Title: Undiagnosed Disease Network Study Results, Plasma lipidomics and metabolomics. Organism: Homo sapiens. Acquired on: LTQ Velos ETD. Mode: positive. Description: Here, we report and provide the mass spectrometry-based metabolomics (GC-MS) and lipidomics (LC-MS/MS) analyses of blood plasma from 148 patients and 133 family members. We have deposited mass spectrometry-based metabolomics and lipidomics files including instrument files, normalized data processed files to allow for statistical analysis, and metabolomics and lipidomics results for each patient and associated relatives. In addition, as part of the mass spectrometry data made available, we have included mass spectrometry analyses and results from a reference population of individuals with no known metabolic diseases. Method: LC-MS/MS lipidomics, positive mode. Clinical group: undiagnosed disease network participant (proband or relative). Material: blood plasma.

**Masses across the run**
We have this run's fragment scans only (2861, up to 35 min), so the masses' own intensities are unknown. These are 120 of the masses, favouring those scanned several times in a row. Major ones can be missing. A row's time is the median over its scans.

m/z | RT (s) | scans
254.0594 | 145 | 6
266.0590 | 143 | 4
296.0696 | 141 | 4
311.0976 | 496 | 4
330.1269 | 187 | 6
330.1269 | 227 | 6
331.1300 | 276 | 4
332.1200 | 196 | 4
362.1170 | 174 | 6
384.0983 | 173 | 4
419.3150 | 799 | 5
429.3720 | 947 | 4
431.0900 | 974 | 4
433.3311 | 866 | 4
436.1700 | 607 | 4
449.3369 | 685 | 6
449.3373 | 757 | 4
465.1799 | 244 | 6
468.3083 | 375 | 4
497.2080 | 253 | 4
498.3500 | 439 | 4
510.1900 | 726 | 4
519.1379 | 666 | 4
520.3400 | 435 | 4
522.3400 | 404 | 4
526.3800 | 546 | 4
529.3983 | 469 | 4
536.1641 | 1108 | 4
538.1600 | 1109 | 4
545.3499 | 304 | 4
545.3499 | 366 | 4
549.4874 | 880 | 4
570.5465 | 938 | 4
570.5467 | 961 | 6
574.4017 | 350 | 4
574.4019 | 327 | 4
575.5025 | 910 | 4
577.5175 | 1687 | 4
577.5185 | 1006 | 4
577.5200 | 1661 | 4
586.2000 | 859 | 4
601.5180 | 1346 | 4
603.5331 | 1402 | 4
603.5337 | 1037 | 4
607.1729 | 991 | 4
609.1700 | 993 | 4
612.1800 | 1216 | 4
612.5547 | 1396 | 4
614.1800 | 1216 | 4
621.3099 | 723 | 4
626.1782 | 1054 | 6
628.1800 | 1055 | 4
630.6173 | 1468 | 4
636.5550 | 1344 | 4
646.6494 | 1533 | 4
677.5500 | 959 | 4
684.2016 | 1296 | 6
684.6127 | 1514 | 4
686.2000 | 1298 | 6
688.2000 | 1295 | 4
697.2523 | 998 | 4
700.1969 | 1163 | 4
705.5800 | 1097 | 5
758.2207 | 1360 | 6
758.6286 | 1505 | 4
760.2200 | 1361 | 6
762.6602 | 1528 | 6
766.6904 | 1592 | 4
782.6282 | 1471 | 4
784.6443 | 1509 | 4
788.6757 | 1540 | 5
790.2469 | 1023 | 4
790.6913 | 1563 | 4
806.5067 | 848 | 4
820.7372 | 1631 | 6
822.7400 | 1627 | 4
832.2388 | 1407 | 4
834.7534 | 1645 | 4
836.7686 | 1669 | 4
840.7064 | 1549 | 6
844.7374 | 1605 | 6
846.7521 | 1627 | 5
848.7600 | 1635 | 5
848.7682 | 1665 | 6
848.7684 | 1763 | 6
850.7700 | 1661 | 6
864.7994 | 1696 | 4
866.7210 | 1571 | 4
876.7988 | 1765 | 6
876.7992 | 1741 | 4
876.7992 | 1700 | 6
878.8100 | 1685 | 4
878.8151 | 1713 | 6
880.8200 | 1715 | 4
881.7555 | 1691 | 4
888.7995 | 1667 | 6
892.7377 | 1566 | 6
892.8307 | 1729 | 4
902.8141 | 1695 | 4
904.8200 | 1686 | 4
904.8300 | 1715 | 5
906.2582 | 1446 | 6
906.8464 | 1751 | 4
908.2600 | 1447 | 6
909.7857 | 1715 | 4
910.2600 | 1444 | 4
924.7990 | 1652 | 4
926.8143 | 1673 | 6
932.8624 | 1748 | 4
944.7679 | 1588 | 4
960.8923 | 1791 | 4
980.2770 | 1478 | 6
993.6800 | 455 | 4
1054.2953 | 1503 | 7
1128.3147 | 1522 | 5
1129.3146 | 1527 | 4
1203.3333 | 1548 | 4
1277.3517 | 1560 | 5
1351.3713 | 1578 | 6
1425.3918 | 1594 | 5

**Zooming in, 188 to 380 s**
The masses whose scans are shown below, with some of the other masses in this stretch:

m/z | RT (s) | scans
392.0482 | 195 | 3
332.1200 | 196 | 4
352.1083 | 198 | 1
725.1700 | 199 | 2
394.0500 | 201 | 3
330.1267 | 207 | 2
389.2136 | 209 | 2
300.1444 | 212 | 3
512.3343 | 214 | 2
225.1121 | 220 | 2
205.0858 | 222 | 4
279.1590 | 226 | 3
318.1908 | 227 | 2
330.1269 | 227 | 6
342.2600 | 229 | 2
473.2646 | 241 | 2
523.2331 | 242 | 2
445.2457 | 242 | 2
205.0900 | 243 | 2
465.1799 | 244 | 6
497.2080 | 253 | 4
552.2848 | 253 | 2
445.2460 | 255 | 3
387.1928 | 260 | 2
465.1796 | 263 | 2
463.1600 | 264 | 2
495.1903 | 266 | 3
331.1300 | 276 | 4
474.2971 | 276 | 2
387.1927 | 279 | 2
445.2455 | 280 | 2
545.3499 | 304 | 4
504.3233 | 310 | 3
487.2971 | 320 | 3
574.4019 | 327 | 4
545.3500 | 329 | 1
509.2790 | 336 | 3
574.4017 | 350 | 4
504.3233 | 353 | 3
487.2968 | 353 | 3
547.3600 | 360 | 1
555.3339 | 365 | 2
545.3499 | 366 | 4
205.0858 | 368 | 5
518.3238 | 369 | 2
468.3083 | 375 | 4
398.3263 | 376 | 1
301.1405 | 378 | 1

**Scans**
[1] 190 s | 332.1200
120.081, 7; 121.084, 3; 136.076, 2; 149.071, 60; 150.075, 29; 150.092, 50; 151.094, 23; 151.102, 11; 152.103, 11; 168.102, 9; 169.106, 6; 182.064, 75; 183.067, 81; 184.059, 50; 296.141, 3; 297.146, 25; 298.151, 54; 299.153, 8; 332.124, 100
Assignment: Fragments with one fitting formula: 150.092 C9H12NO+, 120.081 C8H10N+. No confident formula. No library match.

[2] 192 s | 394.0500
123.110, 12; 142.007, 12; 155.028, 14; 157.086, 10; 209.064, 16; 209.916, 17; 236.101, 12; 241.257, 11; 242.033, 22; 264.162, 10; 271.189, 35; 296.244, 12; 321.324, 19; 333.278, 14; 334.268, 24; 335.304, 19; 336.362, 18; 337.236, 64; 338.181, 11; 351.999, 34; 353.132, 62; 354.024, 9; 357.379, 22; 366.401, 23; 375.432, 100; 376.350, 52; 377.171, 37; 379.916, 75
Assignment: Fragments with one fitting formula: 157.086 C8H13O3+. No confident formula. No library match.

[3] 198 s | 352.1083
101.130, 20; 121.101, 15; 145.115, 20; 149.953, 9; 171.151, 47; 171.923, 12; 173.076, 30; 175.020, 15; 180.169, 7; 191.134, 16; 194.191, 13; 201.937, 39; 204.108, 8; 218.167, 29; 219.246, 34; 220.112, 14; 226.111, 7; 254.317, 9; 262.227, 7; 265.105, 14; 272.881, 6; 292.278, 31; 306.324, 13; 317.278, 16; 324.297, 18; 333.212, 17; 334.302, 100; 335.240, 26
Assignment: Ion formula C17H19N3NaO2S+; adduct and structure open. Another ion of the same compound would help confirm this. Some main peaks are unassigned, so the spectrum may be mixed.

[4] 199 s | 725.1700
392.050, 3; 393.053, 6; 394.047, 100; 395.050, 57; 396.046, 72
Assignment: Formula candidates: C35H33O17+ 0.81. The first would be C35H32O17 as [M+H]+. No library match.

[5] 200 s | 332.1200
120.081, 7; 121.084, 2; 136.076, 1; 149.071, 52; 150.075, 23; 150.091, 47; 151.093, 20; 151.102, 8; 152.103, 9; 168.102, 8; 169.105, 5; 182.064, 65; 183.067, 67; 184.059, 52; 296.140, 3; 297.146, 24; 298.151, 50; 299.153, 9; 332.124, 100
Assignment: Fragments with one fitting formula: 150.091 C9H12NO+, 120.081 C8H10N+. No confident formula. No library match.

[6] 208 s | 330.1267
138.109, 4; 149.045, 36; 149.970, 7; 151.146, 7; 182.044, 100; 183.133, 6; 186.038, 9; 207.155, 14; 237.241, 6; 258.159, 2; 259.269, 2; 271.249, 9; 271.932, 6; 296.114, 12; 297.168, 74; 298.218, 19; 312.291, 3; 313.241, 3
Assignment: Ion formula C17H20N3O2S+; adduct and structure open. A better scan would help confirm this. Some main peaks are unassigned, so the spectrum may be mixed.

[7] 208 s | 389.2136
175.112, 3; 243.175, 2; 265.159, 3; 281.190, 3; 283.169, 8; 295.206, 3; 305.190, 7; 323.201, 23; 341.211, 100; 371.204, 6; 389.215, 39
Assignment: Ion formula C23H33O3S+; adduct and structure open. Class: Steroids and steroid derivatives.
Assigned peaks:
  389.215: precursor
  371.204: C23H31O2S+ (loss of H2O)
  341.211: C22H29O3+ (loss of CH4S)
  323.201: C22H27O2+
  305.190: C22H25O+
  283.169: C19H23O2+

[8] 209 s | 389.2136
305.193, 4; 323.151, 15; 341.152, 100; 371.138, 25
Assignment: Ion formula C23H33O3S+; adduct and structure open. A better scan would help confirm this. Some main peaks are unassigned, so the spectrum may be mixed.

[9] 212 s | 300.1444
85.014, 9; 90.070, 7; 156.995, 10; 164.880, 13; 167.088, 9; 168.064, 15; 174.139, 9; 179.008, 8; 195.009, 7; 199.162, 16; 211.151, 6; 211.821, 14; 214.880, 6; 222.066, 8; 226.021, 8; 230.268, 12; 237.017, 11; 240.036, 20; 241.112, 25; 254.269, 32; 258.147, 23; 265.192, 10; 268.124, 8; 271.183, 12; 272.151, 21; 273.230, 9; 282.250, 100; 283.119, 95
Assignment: Precursor loses NH3 to 283.119, CO to 272.151. No confident formula. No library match.

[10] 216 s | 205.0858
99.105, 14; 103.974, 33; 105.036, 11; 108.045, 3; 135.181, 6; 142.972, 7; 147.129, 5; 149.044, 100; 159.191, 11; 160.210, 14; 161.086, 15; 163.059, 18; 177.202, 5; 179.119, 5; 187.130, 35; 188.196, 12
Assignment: Tentative composition C12H13O3+. A better scan would help confirm this. Some main peaks are unassigned, so the spectrum may be mixed.

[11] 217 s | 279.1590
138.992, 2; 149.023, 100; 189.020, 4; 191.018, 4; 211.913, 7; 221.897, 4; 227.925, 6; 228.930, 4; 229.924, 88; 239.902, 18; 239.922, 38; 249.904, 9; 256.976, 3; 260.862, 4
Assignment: Likely Dibutyl phthalate, CCCCOC(=O)c1ccccc1C(=O)OCCCC or a close isomer (C16H22O4, [M+H]+).

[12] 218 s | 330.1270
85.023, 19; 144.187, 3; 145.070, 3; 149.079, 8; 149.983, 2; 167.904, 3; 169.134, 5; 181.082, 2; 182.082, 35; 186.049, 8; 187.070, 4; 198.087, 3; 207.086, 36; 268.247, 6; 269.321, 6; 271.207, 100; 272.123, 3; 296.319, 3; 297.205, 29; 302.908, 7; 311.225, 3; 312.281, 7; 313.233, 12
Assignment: Ion formula C17H20N3O2S+; adduct and structure open. A better scan would help confirm this. Some main peaks are unassigned, so the spectrum may be mixed.

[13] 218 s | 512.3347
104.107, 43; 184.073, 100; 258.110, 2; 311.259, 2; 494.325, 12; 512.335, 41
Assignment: A weak lead: LPC 16:0;O, C24H50NO8P, [M+H]+.
Assigned peaks:
  512.335: precursor
  494.325: C24H49NO7P+ (loss of H2O)
  184.073: C5H15NO4P+
  104.107: C5H14NO+

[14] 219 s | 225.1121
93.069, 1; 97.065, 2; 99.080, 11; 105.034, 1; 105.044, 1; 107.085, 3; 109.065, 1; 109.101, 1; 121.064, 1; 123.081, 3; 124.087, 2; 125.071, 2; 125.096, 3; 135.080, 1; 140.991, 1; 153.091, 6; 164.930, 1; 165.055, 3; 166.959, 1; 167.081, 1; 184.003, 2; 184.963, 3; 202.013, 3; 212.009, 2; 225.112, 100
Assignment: Ion C12H17O4+, likely [M+H]+ of C12H16O4; structure open. A better scan would help confirm this.
Assigned peaks:
  225.112: precursor
  165.055: C9H9O3+ (loss of C3H8O)
  153.091: C9H13O2+ (loss of C3H4O2)
  135.080: C9H11O+ (loss of C3H6O3)
  125.096: C8H13O+
  123.081: C8H11O+
  121.064: C8H9O+
  109.101: C8H13+
  109.065: C7H9O+
  107.085: C8H11+
  105.034: C7H5O+
  99.080: C6H11O+
  97.065: C6H9O+
  93.069: C7H9+

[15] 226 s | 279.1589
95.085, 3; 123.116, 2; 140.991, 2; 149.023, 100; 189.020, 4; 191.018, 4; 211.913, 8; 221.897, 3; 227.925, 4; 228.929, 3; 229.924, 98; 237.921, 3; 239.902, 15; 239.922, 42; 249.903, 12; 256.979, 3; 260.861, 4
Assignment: Likely Dibutyl phthalate, CCCCOC(=O)c1ccccc1C(=O)OCCCC or a close isomer (C16H22O4, [M+H]+). Some main peaks are unassigned, so the spectrum may be mixed.

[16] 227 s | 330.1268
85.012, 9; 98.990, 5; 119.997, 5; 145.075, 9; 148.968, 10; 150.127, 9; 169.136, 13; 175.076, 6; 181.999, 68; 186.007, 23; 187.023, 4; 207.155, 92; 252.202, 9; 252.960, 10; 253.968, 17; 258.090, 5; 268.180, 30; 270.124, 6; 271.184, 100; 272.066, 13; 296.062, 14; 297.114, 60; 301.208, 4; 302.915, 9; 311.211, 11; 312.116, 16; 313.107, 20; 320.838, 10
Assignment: Ion formula C17H20N3O2S+; adduct and structure open. A better scan would help confirm this. Some main peaks are unassigned, so the spectrum may be mixed.

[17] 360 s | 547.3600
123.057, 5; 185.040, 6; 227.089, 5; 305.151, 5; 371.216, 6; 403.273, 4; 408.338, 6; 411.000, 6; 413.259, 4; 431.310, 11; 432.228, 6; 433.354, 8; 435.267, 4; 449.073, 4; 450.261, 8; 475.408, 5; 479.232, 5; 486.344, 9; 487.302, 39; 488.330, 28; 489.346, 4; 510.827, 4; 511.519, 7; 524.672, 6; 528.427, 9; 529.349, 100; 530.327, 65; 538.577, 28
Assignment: Tentative composition C30H52NaO7+.
Assigned peaks:
  529.349: C30H50NaO6+ (loss of H2O)
  487.302: C27H44NaO6+ (loss of C3H8O)
  433.354: C24H49O6+
  227.089: C9H16NaO5+

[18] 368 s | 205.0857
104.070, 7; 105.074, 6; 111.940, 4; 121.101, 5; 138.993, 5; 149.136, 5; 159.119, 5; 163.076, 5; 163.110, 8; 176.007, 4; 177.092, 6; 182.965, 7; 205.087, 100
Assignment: Tentative composition C12H13O3+. A better scan would help confirm this.

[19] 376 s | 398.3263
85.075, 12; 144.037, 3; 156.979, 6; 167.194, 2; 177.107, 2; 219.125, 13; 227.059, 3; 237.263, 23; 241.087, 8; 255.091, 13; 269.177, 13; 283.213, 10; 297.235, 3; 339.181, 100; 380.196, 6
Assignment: Tentative composition C23H44NO4+. A better scan would help confirm this. Some main peaks are unassigned, so the spectrum may be mixed.

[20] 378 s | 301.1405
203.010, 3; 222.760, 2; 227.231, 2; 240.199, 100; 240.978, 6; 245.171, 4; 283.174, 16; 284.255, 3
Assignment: Ion formula C16H22NaO4+; adduct and structure open. Another ion of the same compound would help confirm this. Some main peaks are unassigned, so the spectrum may be mixed.

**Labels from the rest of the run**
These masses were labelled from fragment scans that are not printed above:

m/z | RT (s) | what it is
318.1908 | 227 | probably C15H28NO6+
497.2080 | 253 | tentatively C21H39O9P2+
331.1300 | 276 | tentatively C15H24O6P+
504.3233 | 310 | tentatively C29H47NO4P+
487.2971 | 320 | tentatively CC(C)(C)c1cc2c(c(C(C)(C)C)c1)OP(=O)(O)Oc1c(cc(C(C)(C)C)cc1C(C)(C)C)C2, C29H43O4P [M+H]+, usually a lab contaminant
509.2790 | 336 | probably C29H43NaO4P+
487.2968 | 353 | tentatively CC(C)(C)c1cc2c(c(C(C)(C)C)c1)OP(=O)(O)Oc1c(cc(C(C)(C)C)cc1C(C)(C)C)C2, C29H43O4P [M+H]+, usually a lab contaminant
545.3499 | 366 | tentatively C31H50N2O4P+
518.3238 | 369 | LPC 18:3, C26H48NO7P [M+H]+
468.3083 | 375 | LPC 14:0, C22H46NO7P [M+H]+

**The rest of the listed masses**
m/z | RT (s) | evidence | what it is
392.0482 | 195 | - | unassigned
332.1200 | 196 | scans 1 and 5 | unassigned
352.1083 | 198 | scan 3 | probably C17H19N3NaO2S+ (the spectrum may be mixed)
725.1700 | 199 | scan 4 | unassigned
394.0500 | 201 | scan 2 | unassigned
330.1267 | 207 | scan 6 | probably C17H20N3O2S+ (the spectrum may be mixed)
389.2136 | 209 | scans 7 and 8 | C23H33O3S+
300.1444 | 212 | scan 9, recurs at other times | unassigned (perhaps background, or a peak's tail)
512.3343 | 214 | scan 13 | tentatively LPC 16:0;O, C24H50NO8P [M+H]+
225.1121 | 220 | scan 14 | probably C12H16O4 [M+H]+
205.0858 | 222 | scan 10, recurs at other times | tentatively C12H13O3+ (the spectrum may be mixed) (perhaps background, or a peak's tail)
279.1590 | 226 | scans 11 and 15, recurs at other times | likely Dibutyl phthalate or an isomer, C16H22O4 [M+H]+, usually a lab contaminant (perhaps background, or a peak's tail)
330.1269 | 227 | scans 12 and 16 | probably C17H20N3O2S+ (the spectrum may be mixed)
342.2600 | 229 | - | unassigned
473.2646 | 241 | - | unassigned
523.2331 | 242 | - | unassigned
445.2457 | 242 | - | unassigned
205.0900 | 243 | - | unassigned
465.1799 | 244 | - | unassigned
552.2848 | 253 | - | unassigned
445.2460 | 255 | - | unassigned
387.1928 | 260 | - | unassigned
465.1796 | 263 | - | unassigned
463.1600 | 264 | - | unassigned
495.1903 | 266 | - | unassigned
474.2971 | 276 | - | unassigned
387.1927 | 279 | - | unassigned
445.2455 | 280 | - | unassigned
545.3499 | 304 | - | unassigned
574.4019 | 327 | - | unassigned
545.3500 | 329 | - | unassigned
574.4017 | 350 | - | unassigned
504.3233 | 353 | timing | probably [M+NH4]+ of the molecule that gives 487.2968 (C29H43O4P), usually a lab contaminant
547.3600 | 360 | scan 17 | tentatively C30H52NaO7+
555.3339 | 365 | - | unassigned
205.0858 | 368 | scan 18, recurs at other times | tentatively C12H13O3+ (perhaps background, or a peak's tail)
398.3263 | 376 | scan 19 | tentatively C23H44NO4+ (the spectrum may be mixed)
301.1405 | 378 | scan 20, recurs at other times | probably C16H22NaO4+ (the spectrum may be mixed) (perhaps background, or a peak's tail)

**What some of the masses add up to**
- At 353 s, 2 masses probably come from one molecule, tentatively CC(C)(C)c1cc2c(c(C(C)(C)C)c1)OP(=O)(O)Oc1c(cc(C(C)(C)C)cc1C(C)(C)C)C2 (C29H43O4P), usually a lab contaminant: 487.2968 [M+H]+ and 504.3233 [M+NH4]+.